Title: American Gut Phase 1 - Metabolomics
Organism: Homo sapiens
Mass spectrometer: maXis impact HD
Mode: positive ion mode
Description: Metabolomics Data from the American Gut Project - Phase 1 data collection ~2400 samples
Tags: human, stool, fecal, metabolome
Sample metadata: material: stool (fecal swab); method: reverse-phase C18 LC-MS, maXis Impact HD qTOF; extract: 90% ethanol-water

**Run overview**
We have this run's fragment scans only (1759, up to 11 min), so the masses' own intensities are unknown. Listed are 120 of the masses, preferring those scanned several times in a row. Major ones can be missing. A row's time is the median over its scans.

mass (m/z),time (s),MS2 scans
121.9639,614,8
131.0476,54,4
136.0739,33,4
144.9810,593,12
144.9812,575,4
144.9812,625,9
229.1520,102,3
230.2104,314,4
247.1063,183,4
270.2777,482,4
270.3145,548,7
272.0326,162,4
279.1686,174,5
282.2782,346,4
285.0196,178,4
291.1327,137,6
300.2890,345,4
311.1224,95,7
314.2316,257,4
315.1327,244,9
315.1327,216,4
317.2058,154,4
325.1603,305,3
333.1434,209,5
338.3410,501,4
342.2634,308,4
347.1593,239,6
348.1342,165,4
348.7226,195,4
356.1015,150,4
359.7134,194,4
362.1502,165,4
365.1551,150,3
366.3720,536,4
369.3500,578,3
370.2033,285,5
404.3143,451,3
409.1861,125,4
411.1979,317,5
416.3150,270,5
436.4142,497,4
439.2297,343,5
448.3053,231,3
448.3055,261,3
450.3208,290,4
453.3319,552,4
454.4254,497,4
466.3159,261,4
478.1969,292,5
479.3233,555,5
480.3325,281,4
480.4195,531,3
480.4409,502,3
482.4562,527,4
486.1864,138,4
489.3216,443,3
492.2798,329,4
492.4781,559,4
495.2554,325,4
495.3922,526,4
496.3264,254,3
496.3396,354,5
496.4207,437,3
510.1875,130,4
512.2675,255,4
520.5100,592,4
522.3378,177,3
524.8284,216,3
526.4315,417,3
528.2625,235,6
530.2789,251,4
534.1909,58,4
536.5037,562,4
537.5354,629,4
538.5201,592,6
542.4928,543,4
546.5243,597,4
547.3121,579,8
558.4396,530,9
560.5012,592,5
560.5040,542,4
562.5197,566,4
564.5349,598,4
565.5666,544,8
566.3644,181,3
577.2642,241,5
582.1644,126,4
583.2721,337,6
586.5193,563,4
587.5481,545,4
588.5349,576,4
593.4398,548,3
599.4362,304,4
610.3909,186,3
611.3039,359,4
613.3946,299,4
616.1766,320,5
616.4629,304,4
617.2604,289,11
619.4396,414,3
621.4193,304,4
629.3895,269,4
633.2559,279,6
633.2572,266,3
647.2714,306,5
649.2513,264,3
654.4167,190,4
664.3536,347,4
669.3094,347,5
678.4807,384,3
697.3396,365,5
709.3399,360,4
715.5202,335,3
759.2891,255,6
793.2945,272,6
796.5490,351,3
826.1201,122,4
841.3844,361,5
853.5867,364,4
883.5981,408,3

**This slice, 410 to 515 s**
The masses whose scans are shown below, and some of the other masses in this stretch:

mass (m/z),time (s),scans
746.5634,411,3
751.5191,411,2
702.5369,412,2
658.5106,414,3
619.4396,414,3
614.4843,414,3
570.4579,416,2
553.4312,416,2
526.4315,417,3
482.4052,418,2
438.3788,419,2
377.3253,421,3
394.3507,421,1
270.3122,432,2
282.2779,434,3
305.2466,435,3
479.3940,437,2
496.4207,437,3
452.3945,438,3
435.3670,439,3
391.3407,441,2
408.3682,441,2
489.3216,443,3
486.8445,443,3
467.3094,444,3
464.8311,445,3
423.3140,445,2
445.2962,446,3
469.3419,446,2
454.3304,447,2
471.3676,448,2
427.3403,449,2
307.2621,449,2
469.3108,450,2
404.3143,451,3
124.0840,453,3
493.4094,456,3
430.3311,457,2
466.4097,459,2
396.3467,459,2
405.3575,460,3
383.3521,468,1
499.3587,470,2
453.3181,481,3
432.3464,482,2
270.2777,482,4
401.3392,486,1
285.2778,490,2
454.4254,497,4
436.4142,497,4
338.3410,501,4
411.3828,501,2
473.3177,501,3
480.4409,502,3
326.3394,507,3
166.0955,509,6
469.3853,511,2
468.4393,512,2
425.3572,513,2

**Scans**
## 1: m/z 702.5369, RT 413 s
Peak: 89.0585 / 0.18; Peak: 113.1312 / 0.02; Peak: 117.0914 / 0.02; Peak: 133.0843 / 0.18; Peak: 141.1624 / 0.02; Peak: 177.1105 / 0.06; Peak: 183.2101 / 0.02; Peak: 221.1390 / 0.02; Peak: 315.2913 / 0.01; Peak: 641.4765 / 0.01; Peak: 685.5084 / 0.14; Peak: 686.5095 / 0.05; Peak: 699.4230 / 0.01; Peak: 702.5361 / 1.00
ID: Tentatively CCCCCCCCCCCCCOCCOCCOCCOCCOCCOCCOCCOCCOCCOCCOCCO or a related isomer (C35H72O12, [M+NH4]+). Estimated probability 0.52.
Candidates for C35H72O12 [M+NH4]+, with the chance of each:
CCCCCCCCCCCCCOCCOCCOCCOCCOCCOCCOCCOCCOCCOCCOCCO, p=41%
CC(C)CCCCCCCCCCOCCOCCOCCOCCOCCOCCOCCOCCOCCOCCOCCO, p=7%
other, p=52%
Annotated peaks:
89.0585: C4H9O2+
113.1312: C8H17+
117.0914: C6H13O2+
133.0843: C6H13O3+
141.1624: C10H21+
177.1105: C8H17O4+
183.2101: C13H27+
641.4765: C33H69O11+ (loss of C2H7NO)
685.5084: C35H73O12+ (loss of NH3)
702.5361: C35H76NO12+ precursor

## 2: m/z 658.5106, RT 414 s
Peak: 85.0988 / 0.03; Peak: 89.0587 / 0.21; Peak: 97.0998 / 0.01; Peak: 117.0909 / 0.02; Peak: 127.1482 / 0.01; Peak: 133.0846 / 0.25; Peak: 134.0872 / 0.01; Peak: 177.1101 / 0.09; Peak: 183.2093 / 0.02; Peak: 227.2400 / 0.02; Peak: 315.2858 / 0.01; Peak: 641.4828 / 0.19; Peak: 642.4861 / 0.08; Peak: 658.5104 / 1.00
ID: Tentatively C13-Alcohol-10-ethoxylate, CCCCCCCCCCCCCOCCOCCOCCOCCOCCOCCOCCOCCOCCOCCO or a related isomer (C33H68O11, [M+NH4]+). Estimated probability 0.52. Likely class: Organooxygen compounds.
Candidates for C33H68O11 [M+NH4]+, with the chance of each:
C13-Alcohol-10-ethoxylate, CCCCCCCCCCCCCOCCOCCOCCOCCOCCOCCOCCOCCOCCOCCO, p=40%
CC(C)CCCCCCCCCCOCCOCCOCCOCCOCCOCCOCCOCCOCCOCCO, p=7%
other, p=53%
Annotated peaks:
89.0587: C4H9O2+
97.0998: C7H13+
117.0909: C6H13O2+
127.1482: C9H19+
133.0846: C6H13O3+
177.1101: C8H17O4+
183.2093: C13H27+
315.2858: C19H39O3+
641.4828: C33H69O11+ (loss of NH3)
658.5104: C33H72NO11+ precursor

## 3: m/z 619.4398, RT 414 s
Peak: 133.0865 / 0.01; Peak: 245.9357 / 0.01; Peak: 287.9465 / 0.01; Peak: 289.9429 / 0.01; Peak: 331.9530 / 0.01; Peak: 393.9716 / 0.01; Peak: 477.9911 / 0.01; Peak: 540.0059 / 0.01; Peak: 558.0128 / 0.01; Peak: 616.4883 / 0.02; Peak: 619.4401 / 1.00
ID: Tentative composition C31H64NaO10+. This ion alone may not settle the call.

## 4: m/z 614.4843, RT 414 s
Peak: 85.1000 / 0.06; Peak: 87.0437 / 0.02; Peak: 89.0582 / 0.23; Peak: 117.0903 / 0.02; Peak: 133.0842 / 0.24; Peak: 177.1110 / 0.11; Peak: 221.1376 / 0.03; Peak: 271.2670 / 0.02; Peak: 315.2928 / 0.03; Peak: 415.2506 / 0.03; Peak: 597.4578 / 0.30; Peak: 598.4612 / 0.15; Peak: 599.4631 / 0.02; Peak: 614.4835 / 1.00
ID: Tentatively CCCCCCCCCCCCCOCCOCCOCCOCCOCCOCCOCCOCCOCCO or a related isomer (C31H64O10, [M+NH4]+). Estimated probability 0.51. Likely class: Organooxygen compounds.
Candidates for C31H64O10 [M+NH4]+, with the chance of each:
CCCCCCCCCCCCCOCCOCCOCCOCCOCCOCCOCCOCCOCCO, p=37%
CC(C)CCCCCCCCCCOCCOCCOCCOCCOCCOCCOCCOCCOCCO, p=6%
CCCCCCCCCCC(C)COCCOCCOCCOCCOCCOCCOCCOCCOCCO, p=4%
other, p=53%
Annotated peaks:
85.1000: C6H13+
87.0437: C4H7O2+
89.0582: C4H9O2+
117.0903: C6H13O2+
133.0842: C6H13O3+
177.1110: C8H17O4+
221.1376: C10H21O5+
415.2506: C18H39O10+
597.4578: C31H65O10+ (loss of NH3)
614.4835: C31H68NO10+ precursor

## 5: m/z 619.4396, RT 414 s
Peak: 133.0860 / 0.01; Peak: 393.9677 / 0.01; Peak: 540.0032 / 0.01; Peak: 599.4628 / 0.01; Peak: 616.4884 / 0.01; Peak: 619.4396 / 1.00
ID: Elutes with scan 4, and the two masses fit one molecule, C31H64O10, as [M+NH4]+ there and [M+Na]+ here. That would make the ion C31H64NaO10+.

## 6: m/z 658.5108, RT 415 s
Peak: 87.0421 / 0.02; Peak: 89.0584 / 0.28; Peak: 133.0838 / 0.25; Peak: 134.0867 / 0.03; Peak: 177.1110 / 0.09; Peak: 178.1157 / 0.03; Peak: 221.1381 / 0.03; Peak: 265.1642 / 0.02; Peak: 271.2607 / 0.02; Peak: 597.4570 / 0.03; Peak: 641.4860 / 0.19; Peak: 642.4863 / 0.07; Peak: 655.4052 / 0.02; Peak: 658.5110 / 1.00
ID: Tentatively C13-Alcohol-10-ethoxylate, CCCCCCCCCCCCCOCCOCCOCCOCCOCCOCCOCCOCCOCCOCCO or a related isomer (C33H68O11, [M+NH4]+). Estimated probability 0.52. Likely class: Organooxygen compounds.
Candidates for C33H68O11 [M+NH4]+, with the chance of each:
C13-Alcohol-10-ethoxylate, CCCCCCCCCCCCCOCCOCCOCCOCCOCCOCCOCCOCCOCCOCCO, p=40%
CC(C)CCCCCCCCCCOCCOCCOCCOCCOCCOCCOCCOCCOCCOCCO, p=7%
other, p=53%
Annotated peaks:
87.0421: C4H7O2+
89.0584: C4H9O2+
133.0838: C6H13O3+
177.1110: C8H17O4+
221.1381: C10H21O5+
265.1642: C12H25O6+
271.2607: C17H35O2+
597.4570: C31H65O10+ (loss of C2H7NO)
641.4860: C33H69O11+ (loss of NH3)
658.5110: C33H72NO11+ precursor

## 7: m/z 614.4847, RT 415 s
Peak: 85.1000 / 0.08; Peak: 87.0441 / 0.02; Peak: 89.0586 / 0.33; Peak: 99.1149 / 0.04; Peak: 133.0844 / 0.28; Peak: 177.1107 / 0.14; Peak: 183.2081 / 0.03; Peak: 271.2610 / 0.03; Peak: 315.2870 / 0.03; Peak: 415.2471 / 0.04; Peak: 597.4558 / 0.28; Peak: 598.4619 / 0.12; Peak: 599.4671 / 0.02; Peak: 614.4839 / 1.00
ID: Tentatively CCCCCCCCCCCCCOCCOCCOCCOCCOCCOCCOCCOCCOCCO or a related isomer (C31H64O10, [M+NH4]+). Estimated probability 0.51. Likely class: Organooxygen compounds.
Candidates for C31H64O10 [M+NH4]+, with the chance of each:
CCCCCCCCCCCCCOCCOCCOCCOCCOCCOCCOCCOCCOCCO, p=37%
CC(C)CCCCCCCCCCOCCOCCOCCOCCOCCOCCOCCOCCOCCO, p=6%
CCCCCCCCCCC(C)COCCOCCOCCOCCOCCOCCOCCOCCOCCO, p=4%
other, p=53%
Annotated peaks:
85.1000: C6H13+
87.0441: C4H7O2+
89.0586: C4H9O2+
99.1149: C7H15+
133.0844: C6H13O3+
177.1107: C8H17O4+
183.2081: C13H27+
271.2610: C17H35O2+
315.2870: C19H39O3+
597.4558: C31H65O10+ (loss of NH3)
614.4839: C31H68NO10+ precursor

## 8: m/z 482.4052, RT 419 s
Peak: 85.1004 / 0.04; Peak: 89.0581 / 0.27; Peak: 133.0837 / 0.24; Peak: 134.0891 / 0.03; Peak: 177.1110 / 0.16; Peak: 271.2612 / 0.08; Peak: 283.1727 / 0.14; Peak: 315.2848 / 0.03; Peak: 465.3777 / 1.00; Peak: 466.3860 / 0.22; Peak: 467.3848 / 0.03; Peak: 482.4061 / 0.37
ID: Ion C25H56NO7+, likely [M+NH4]+ of C25H52O7; structure open. Estimated probability 0.89. Likely class: Organooxygen compounds.
Candidates for C25H52O7 [M+NH4]+, with the chance of each:
CCCCCCCCCCCCCOCCOCCOCCOCCOCCOCCO, p=33%
CC(C)CCCCCCCCCCOCCOCCOCCOCCOCCOCCO, p=15%
other, p=52%
Annotated peaks:
85.1004: C6H13+
283.1727: C12H27O7+
465.3777: C25H53O7+ (loss of NH3)
482.4061: C25H56NO7+ precursor

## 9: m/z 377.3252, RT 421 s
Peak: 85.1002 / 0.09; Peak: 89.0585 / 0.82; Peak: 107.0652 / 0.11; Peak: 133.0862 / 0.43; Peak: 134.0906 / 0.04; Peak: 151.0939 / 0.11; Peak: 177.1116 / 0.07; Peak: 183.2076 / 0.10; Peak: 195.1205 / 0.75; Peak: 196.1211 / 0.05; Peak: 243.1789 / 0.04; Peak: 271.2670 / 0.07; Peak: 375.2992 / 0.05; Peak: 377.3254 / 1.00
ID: Tentatively 2-[2-[2-(2-tridecoxyethoxy)ethoxy]ethoxy]ethanol, CCCCCCCCCCCCCOCCOCCOCCOCCO or a related isomer (C21H44O5, [M+H]+). Estimated probability 0.59. Likely class: Organooxygen compounds.
Annotated peaks:
85.1002: C6H13+
195.1205: C8H19O5+
377.3254: C21H45O5+ precursor

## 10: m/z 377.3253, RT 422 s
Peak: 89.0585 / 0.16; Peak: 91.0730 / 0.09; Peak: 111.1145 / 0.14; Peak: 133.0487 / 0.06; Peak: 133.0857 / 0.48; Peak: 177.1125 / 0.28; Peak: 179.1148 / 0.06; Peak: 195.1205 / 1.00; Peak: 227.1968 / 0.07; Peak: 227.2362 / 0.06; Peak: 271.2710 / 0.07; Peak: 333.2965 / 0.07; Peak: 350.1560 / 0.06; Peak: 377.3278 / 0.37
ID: Tentatively 2-[2-[2-(2-tridecoxyethoxy)ethoxy]ethoxy]ethanol, CCCCCCCCCCCCCOCCOCCOCCOCCO or a related isomer (C21H44O5, [M+H]+). Estimated probability 0.54. Likely class: Organooxygen compounds.
Annotated peaks:
133.0487: C5H9O4+
195.1205: C8H19O5+
227.2362: C15H31O+
333.2965: C19H41O4+ (loss of C2H4O)
377.3278: C21H45O5+ precursor

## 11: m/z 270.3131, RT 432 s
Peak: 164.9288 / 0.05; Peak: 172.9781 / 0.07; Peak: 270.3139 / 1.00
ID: Tentative composition C18H40N+. This scan alone may not settle the call.

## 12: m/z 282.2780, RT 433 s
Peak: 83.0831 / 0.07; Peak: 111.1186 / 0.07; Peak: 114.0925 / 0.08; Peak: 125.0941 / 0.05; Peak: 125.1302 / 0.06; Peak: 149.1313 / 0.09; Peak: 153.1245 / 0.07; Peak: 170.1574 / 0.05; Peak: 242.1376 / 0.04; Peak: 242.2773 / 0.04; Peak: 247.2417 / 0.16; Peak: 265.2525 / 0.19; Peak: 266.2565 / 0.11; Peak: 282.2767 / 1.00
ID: Ion C18H36NO+, likely [M+H]+ of C18H35NO; structure open. Estimated probability 0.75.
Annotated peaks:
125.0941: C8H13O+
125.1302: C9H17+
149.1313: C11H17+
247.2417: C18H31+ (loss of H2O + NH3)
265.2525: C18H33O+ (loss of NH3)
282.2767: C18H36NO+ precursor

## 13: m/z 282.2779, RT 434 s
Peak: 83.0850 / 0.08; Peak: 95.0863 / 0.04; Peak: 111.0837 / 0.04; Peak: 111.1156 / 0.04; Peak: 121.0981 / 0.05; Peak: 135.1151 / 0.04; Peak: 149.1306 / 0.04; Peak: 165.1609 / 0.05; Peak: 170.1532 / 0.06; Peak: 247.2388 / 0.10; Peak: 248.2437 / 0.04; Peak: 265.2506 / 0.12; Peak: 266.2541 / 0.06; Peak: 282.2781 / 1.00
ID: Ion formula C18H36NO+; adduct and structure open. Estimated probability 1.00.
Annotated peaks:
83.0850: C6H11+
95.0863: C7H11+
111.1156: C8H15+
135.1151: C10H15+
149.1306: C11H17+
170.1532: C10H20NO+
247.2388: C18H31+ (loss of H2O + NH3)
265.2506: C18H33O+ (loss of NH3)
282.2781: C18H36NO+ precursor

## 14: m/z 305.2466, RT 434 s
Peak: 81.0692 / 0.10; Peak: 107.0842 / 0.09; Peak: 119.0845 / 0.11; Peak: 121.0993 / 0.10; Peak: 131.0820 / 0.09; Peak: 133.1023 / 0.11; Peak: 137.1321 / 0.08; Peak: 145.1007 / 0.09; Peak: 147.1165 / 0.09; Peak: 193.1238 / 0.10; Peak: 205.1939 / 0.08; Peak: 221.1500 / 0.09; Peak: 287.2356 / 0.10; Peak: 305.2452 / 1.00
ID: Ion formula C20H33O2+; adduct and structure open. Estimated probability 1.00.
Annotated peaks:
81.0692: C6H9+
107.0842: C8H11+
119.0845: C9H11+
121.0993: C9H13+
137.1321: C10H17+
145.1007: C11H13+
147.1165: C11H15+
205.1939: C15H25+
287.2356: C20H31O+ (loss of H2O)
305.2452: C20H33O2+ precursor

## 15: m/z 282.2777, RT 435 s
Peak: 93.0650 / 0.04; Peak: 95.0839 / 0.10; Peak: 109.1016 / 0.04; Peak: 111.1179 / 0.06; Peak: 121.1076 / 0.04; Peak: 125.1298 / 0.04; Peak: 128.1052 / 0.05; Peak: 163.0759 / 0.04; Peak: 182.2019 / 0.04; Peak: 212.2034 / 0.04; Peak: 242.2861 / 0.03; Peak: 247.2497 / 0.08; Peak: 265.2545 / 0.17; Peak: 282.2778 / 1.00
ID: Ion C18H36NO+, likely [M+H]+ of C18H35NO; structure open.

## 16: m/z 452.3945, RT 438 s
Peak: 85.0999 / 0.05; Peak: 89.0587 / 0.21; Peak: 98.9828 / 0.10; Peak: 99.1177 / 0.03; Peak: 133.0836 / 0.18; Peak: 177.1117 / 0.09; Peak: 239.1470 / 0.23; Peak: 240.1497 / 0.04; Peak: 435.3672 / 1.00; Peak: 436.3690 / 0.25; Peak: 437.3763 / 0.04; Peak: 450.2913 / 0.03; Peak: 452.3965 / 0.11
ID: Tentatively CCCCCCCCCCCCCCOCCOCCOCCOCCOCCO or a related isomer (C24H50O6, [M+NH4]+). Estimated probability 0.64. Likely class: Organooxygen compounds.
Annotated peaks:
85.0999: C6H13+
239.1470: C10H23O6+
435.3672: C24H51O6+ (loss of NH3)
452.3965: C24H54NO6+ precursor

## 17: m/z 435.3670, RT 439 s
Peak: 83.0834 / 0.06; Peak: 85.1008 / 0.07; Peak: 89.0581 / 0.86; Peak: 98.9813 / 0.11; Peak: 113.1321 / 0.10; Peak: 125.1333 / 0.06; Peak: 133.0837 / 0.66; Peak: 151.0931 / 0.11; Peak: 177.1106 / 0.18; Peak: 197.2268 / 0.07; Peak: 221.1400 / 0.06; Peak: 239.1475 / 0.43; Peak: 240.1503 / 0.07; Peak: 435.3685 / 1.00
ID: Comes out with scan 16, and together they fit one molecule, C24H50O6, as [M+NH4]+ there and [M+H]+ here. The ion is then C24H51O6+.
Annotated peaks:
85.1008: C6H13+
113.1321: C8H17+
125.1333: C9H17+
197.2268: C14H29+
239.1475: C10H23O6+

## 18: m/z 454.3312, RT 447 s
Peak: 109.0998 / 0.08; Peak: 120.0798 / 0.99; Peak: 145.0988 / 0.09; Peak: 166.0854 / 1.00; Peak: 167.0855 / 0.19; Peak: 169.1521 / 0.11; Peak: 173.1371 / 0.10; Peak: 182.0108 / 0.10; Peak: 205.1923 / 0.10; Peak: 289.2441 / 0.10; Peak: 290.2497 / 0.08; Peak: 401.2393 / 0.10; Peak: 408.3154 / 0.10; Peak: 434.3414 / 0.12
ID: Ion C29H44NO3+, likely [M+H]+ of C29H43NO3; structure open. Estimated probability 0.97. Likely class: Carboxylic acids and derivatives.
Annotated peaks:
109.0998: C8H13+
120.0798: C8H10N+
166.0854: C9H12NO2+
167.0855: C13H11+
205.1923: C15H25+

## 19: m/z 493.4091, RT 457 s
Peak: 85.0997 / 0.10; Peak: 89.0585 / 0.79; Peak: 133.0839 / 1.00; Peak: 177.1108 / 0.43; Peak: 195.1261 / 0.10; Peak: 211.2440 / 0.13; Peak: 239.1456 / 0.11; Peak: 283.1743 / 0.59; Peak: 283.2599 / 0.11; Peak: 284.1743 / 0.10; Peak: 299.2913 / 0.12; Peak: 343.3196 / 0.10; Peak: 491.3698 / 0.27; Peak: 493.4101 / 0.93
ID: Ion C27H57O7+, likely [M+H]+ of C27H56O7; structure open. Estimated probability 0.97.
Candidates for C27H56O7 [M+H]+, with the chance of each:
CCCCCCCCCCCCCCCOCCOCCOCCOCCOCCOCCO, p=45%
CC(C)CCCC(C)CCCC(C)CCOCCOCCOCCOCCOCCOCCO, p=4%
other, p=51%
Annotated peaks:
85.0997: C6H13+
239.1456: C10H23O6+
283.1743: C12H27O7+
299.2913: C19H39O2+
343.3196: C21H43O3+
493.4101: C27H57O7+ precursor

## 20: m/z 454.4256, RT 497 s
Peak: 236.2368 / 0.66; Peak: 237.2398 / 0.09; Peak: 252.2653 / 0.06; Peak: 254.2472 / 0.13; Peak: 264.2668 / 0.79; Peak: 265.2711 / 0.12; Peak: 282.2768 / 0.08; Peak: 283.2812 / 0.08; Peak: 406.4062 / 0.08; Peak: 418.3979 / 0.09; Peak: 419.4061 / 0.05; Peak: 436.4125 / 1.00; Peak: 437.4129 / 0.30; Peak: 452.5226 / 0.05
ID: [M+H]+ of Cer 28:1;O2, C28H55NO3 (rule-based lipid annotation). Sum composition; the individual chains are not resolved.
Annotated peaks:
236.2368: C16H30N+
252.2653: C17H34N+
254.2472: C16H32NO+
264.2668: C18H34N+
282.2768: C18H36NO+
436.4125: C28H54NO2+ (loss of H2O)

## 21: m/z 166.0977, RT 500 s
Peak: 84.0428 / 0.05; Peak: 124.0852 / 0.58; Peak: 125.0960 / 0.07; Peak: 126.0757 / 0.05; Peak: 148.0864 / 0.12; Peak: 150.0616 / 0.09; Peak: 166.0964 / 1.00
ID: Ion C8H12N3O+, likely [M+H]+ of C8H11N3O; structure open. Estimated probability 0.94. Likely class: Organonitrogen compounds.
Candidates for C8H11N3O [M+H]+, with the chance of each:
N-(4,6-dimethylpyrimidin-2-yl)acetamide, CC(=O)Nc1nc(C)cc(C)n1, p=5%
N-(2,5-dimethylpyrimidin-4-yl)acetamide, CC(=O)Nc1nc(C)ncc1C (in silico), p=5%
other, p=90%
Annotated peaks:
84.0428: C4H6NO+ (loss of C4H6N2)
124.0852: C6H10N3+ (loss of C2H2O)
148.0864: C8H10N3+ (loss of H2O)
166.0964: C8H12N3O+ precursor

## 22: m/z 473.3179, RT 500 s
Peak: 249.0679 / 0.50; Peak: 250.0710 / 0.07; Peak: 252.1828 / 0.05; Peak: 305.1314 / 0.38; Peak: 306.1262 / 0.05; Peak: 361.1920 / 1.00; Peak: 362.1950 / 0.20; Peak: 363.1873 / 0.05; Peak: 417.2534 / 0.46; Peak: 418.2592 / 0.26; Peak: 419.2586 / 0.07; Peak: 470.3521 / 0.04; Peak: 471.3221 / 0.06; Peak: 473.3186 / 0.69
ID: Ion C29H46O3P+, likely [M+H]+ of C29H45O3P; structure open. Estimated probability 0.91.
Candidates for C29H45O3P [M+H]+, with the chance of each:
CC(C)(C)c1ccc(OP(C)(=O)Oc2ccc(C(C)(C)C)cc2C(C)(C)C)c(C(C)(C)C)c1, p=25%
bis(2,4-ditert-butylphenyl) methyl phosphite, COP(Oc1ccc(C(C)(C)C)cc1C(C)(C)C)Oc1ccc(C(C)(C)C)cc1C(C)(C)C, p=14%
Cc1cc(C(C)(C)C)c(OP(O)Oc2ccc(C(C)(C)C)cc2C(C)(C)C)c(C(C)(C)C)c1, p=11%
other, p=50%
Annotated peaks:
361.1920: C21H30O3P+
417.2534: C25H38O3P+ (loss of C4H8)
473.3186: C29H46O3P+ precursor

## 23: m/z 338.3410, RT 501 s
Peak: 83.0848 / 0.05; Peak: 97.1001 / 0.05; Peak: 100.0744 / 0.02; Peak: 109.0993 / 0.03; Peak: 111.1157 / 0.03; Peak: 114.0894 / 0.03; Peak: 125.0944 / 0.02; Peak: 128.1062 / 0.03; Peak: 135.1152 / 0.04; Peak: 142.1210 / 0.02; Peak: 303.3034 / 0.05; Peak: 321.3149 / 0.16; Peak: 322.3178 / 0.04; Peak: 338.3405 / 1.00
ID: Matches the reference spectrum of FA 22:1 amide: C22H43NO, ion [M+H]+. (fatty acid amide).
Annotated peaks:
83.0848: C6H11+
97.1001: C7H13+
100.0744: C5H10NO+
109.0993: C8H13+
111.1157: C8H15+
114.0894: C6H12NO+
125.0944: C8H13O+
128.1062: C7H14NO+
135.1152: C10H15+
142.1210: C8H16NO+
303.3034: C22H39+ (loss of H2O + NH3)
321.3149: C22H41O+ (loss of NH3)
338.3405: C22H44NO+ precursor

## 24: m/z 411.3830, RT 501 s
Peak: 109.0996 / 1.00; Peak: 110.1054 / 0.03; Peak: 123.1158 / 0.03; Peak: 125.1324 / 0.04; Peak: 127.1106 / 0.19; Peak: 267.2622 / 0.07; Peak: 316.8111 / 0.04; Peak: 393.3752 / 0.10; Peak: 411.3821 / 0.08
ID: Ion formula C26H51O3+; adduct and structure open. Estimated probability 1.00.
Annotated peaks:
109.0996: C8H13+
125.1324: C9H17+
127.1106: C8H15O+
411.3821: C26H51O3+ precursor

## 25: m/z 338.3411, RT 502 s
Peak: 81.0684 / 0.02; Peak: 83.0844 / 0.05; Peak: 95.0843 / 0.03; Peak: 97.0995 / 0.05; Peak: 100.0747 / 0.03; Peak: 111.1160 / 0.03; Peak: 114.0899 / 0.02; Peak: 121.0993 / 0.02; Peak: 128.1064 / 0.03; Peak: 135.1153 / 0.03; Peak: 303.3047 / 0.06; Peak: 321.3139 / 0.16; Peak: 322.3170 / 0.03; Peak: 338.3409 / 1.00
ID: FA 22:1 amide, C22H43NO, [M+H]+ (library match).
Annotated peaks:
81.0684: C6H9+
83.0844: C6H11+
95.0843: C7H11+
97.0995: C7H13+
100.0747: C5H10NO+
111.1160: C8H15+
114.0899: C6H12NO+
121.0993: C9H13+
128.1064: C7H14NO+
135.1153: C10H15+
303.3047: C22H39+ (loss of H2O + NH3)
321.3139: C22H41O+ (loss of NH3)
338.3409: C22H44NO+ precursor

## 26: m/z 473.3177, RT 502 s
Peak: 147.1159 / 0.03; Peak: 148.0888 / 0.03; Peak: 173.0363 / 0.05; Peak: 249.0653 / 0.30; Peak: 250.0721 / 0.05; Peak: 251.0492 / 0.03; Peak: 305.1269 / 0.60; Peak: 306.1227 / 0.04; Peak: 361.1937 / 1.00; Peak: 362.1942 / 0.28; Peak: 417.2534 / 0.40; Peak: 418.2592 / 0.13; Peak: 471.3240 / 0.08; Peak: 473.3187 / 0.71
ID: Ion C29H46O3P+, likely [M+H]+ of C29H45O3P; structure open. Estimated probability 0.92. Likely class: Benzene and substituted derivatives.
Candidates for C29H45O3P [M+H]+, with the chance of each:
CC(C)(C)c1ccc(OP(C)(=O)Oc2ccc(C(C)(C)C)cc2C(C)(C)C)c(C(C)(C)C)c1, p=25%
bis(2,4-ditert-butylphenyl) methyl phosphite, COP(Oc1ccc(C(C)(C)C)cc1C(C)(C)C)Oc1ccc(C(C)(C)C)cc1C(C)(C)C, p=14%
Cc1cc(C(C)(C)C)c(OP(O)Oc2ccc(C(C)(C)C)cc2C(C)(C)C)c(C(C)(C)C)c1, p=11%
other, p=50%
Annotated peaks:
249.0653: C13H14O3P+
305.1269: C17H22O3P+
361.1937: C21H30O3P+
417.2534: C25H38O3P+ (loss of C4H8)
473.3187: C29H46O3P+ precursor

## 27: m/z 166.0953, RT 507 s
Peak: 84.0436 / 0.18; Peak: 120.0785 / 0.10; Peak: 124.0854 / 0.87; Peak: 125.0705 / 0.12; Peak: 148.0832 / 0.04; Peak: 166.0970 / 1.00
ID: Ion C8H12N3O+, likely [M+H]+ of C8H11N3O; structure open. Estimated probability 1.00.
Candidates for C8H11N3O [M+H]+, with the chance of each:
CC(=O)Nc1cnc(C)nc1C (in silico), p=7%
N-(2,5-dimethylpyrimidin-4-yl)acetamide, CC(=O)Nc1nc(C)ncc1C (in silico), p=7%
N-(4,6-dimethylpyrimidin-2-yl)acetamide, CC(=O)Nc1nc(C)cc(C)n1, p=6%
1-(4,6-dimethyl-1,3,5-triazin-2-yl)propan-2-one, CC(=O)Cc1nc(C)nc(C)n1, p=6%
N-(2,6-dimethylpyrimidin-4-yl)acetamide, CC(=O)Nc1cc(C)nc(C)n1 (in silico), p=3%
other, p=71%
Annotated peaks:
84.0436: C4H6NO+ (loss of C4H6N2)
124.0854: C6H10N3+ (loss of C2H2O)
125.0705: C6H9N2O+ (loss of C2H3N)
166.0970: C8H12N3O+ precursor

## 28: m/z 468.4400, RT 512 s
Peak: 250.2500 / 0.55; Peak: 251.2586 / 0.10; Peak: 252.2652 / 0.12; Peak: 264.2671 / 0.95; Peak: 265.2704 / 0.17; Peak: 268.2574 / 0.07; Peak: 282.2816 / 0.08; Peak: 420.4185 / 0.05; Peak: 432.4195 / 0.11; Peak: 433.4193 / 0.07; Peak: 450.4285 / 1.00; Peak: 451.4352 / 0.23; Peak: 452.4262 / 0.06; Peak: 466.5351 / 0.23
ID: Ion C29H58NO3+, likely [M+H]+ of C29H57NO3; structure open. Estimated probability 0.94. Likely class: Sphingolipids.
Annotated peaks:
250.2500: C17H32N+
252.2652: C17H34N+
264.2671: C18H34N+
420.4185: C28H54NO+ (loss of CH4O2)
432.4195: C29H54NO+ (loss of 2 H2O)
450.4285: C29H56NO2+ (loss of H2O)

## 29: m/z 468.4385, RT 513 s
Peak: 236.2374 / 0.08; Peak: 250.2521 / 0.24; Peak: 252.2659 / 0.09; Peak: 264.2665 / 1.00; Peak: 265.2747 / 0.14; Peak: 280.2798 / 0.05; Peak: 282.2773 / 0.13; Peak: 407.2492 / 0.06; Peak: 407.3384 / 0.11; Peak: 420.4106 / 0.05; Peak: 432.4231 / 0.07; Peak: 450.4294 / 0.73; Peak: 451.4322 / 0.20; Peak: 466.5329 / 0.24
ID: Fragments are those of a ceramide. Mass fits Cer 29:1;O2, C29H57NO3, as [M+H]+.
Annotated peaks:
236.2374: C16H30N+
250.2521: C17H32N+
252.2659: C17H34N+
264.2665: C18H34N+
282.2773: C18H36NO+
450.4294: C29H56NO2+ (loss of H2O)

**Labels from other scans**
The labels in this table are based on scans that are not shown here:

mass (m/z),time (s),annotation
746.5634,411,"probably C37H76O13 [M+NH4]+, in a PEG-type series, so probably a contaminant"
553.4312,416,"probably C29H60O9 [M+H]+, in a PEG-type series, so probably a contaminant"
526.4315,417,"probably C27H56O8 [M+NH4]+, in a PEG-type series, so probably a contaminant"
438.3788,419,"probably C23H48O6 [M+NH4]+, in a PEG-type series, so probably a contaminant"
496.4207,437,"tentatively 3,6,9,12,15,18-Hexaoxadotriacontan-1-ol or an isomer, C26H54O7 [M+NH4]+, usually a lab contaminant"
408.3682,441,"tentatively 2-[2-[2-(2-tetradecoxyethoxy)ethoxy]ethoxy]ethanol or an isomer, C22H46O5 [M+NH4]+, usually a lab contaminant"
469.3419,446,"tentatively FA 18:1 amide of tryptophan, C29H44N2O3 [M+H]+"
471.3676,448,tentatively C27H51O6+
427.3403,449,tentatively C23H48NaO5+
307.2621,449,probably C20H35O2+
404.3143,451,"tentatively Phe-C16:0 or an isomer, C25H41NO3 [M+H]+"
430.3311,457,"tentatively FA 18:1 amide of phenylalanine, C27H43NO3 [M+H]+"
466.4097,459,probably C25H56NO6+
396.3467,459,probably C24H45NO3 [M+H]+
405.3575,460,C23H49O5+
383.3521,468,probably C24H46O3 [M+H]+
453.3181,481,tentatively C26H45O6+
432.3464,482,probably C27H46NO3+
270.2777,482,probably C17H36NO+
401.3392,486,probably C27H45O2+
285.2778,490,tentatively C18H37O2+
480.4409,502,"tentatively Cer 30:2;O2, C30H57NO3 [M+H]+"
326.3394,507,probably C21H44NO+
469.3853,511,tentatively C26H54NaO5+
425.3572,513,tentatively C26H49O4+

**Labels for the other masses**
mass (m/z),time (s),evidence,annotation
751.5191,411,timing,"probably [M+Na]+ of the molecule that gives 746.5634 (C37H76O13), in a PEG-type series, so probably a contaminant"
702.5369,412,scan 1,"tentatively CCCCCCCCCCCCCOCCOCCOCCOCCOCCOCCOCCOCCOCCOCCOCCO or an isomer, C35H72O12 [M+NH4]+, usually a lab contaminant"
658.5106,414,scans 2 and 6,"tentatively C13-Alcohol-10-ethoxylate or an isomer, C33H68O11 [M+NH4]+, usually a lab contaminant"
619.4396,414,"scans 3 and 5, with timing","probably [M+Na]+ of the molecule that gives 614.4843 (tentatively CCCCCCCCCCCCCOCCOCCOCCOCCOCCOCCOCCOCCOCCO or an isomer), usually a lab contaminant"
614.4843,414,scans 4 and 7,"tentatively CCCCCCCCCCCCCOCCOCCOCCOCCOCCOCCOCCOCCOCCO or an isomer, C31H64O10 [M+NH4]+, usually a lab contaminant"
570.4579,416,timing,"probably [M+NH4]+ of the molecule that gives 553.4312 (C29H60O9), in a PEG-type series, so probably a contaminant"
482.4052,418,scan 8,"probably C25H52O7 [M+NH4]+, in a PEG-type series, so probably a contaminant"
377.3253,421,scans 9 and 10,"tentatively 2-[2-[2-(2-tridecoxyethoxy)ethoxy]ethoxy]ethanol or an isomer, C21H44O5 [M+H]+, usually a lab contaminant"
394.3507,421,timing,"probably [M+NH4]+ of the molecule that gives 377.3253 (C21H44O5), usually a lab contaminant"
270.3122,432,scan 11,tentatively C18H40N+
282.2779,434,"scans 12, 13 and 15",probably C18H35NO [M+H]+
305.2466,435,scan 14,C20H33O2+
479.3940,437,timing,"probably [M+H]+ of the molecule that gives 496.4207 (tentatively 3,6,9,12,15,18-Hexaoxadotriacontan-1-ol or an isomer), usually a lab contaminant"
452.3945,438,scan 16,"tentatively CCCCCCCCCCCCCCOCCOCCOCCOCCOCCO or an isomer, C24H50O6 [M+NH4]+, usually a lab contaminant"
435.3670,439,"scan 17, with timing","probably [M+H]+ of the molecule that gives 452.3945 (tentatively CCCCCCCCCCCCCCOCCOCCOCCOCCOCCO or an isomer), usually a lab contaminant"
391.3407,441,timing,"probably [M+H]+ of the molecule that gives 408.3682 (C22H46O5), usually a lab contaminant"
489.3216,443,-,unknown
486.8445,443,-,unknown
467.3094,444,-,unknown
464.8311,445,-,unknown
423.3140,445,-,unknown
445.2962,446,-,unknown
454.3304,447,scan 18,probably C29H43NO3 [M+H]+
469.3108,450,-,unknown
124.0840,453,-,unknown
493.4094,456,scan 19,probably C27H56O7 [M+H]+
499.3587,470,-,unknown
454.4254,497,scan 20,"Cer 28:1;O2, C28H55NO3 [M+H]+"
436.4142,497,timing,probably [M+H-H2O]+ of the molecule that gives 454.4254 (Cer 28:1;O2)
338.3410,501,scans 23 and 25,"putatively FA 22:1 amide, C22H43NO [M+H]+, usually a lab contaminant"
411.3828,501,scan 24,C26H51O3+
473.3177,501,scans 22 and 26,probably C29H45O3P [M+H]+
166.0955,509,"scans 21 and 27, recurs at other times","probably C8H11N3O [M+H]+ (perhaps background, or a peak's tail)"
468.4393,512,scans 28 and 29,"Cer 29:1;O2, C29H57NO3 [M+H]+"

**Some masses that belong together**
- At 411 s, 2 masses probably come from one molecule, C37H76O13, in a PEG-type series, so probably a contaminant: 746.5634 [M+NH4]+ and 751.5191 [M+Na]+.
- At 414 s, 2 masses probably come from one molecule, tentatively CCCCCCCCCCCCCOCCOCCOCCOCCOCCOCCOCCOCCOCCO or an isomer (C31H64O10), usually a lab contaminant: 614.4843 [M+NH4]+ and 619.4396 [M+Na]+.
- At 416 s, 2 masses probably come from one molecule, C29H60O9, in a PEG-type series, so probably a contaminant: 553.4312 [M+H]+ and 570.4579 [M+NH4]+.
- At 421 s, 2 masses probably come from one molecule, tentatively 2-[2-[2-(2-tridecoxyethoxy)ethoxy]ethoxy]ethanol or an isomer (C21H44O5), usually a lab contaminant: 377.3253 [M+H]+ and 394.3507 [M+NH4]+.
- At 437 s, 2 masses probably come from one molecule, tentatively 3,6,9,12,15,18-Hexaoxadotriacontan-1-ol or an isomer (C26H54O7), usually a lab contaminant: 496.4207 [M+NH4]+ and 479.3940 [M+H]+.
- At 438 s, 2 masses probably come from one molecule, tentatively CCCCCCCCCCCCCCOCCOCCOCCOCCOCCO or an isomer (C24H50O6), usually a lab contaminant: 452.3945 [M+NH4]+ and 435.3670 [M+H]+.
- At 441 s, 2 masses probably come from one molecule, tentatively 2-[2-[2-(2-tetradecoxyethoxy)ethoxy]ethoxy]ethanol or an isomer (C22H46O5), usually a lab contaminant: 408.3682 [M+NH4]+ and 391.3407 [M+H]+.
- At 497 s, 2 masses probably come from one molecule, Cer 28:1;O2 (C28H55NO3): 454.4254 [M+H]+ and 436.4142 [M+H-H2O]+.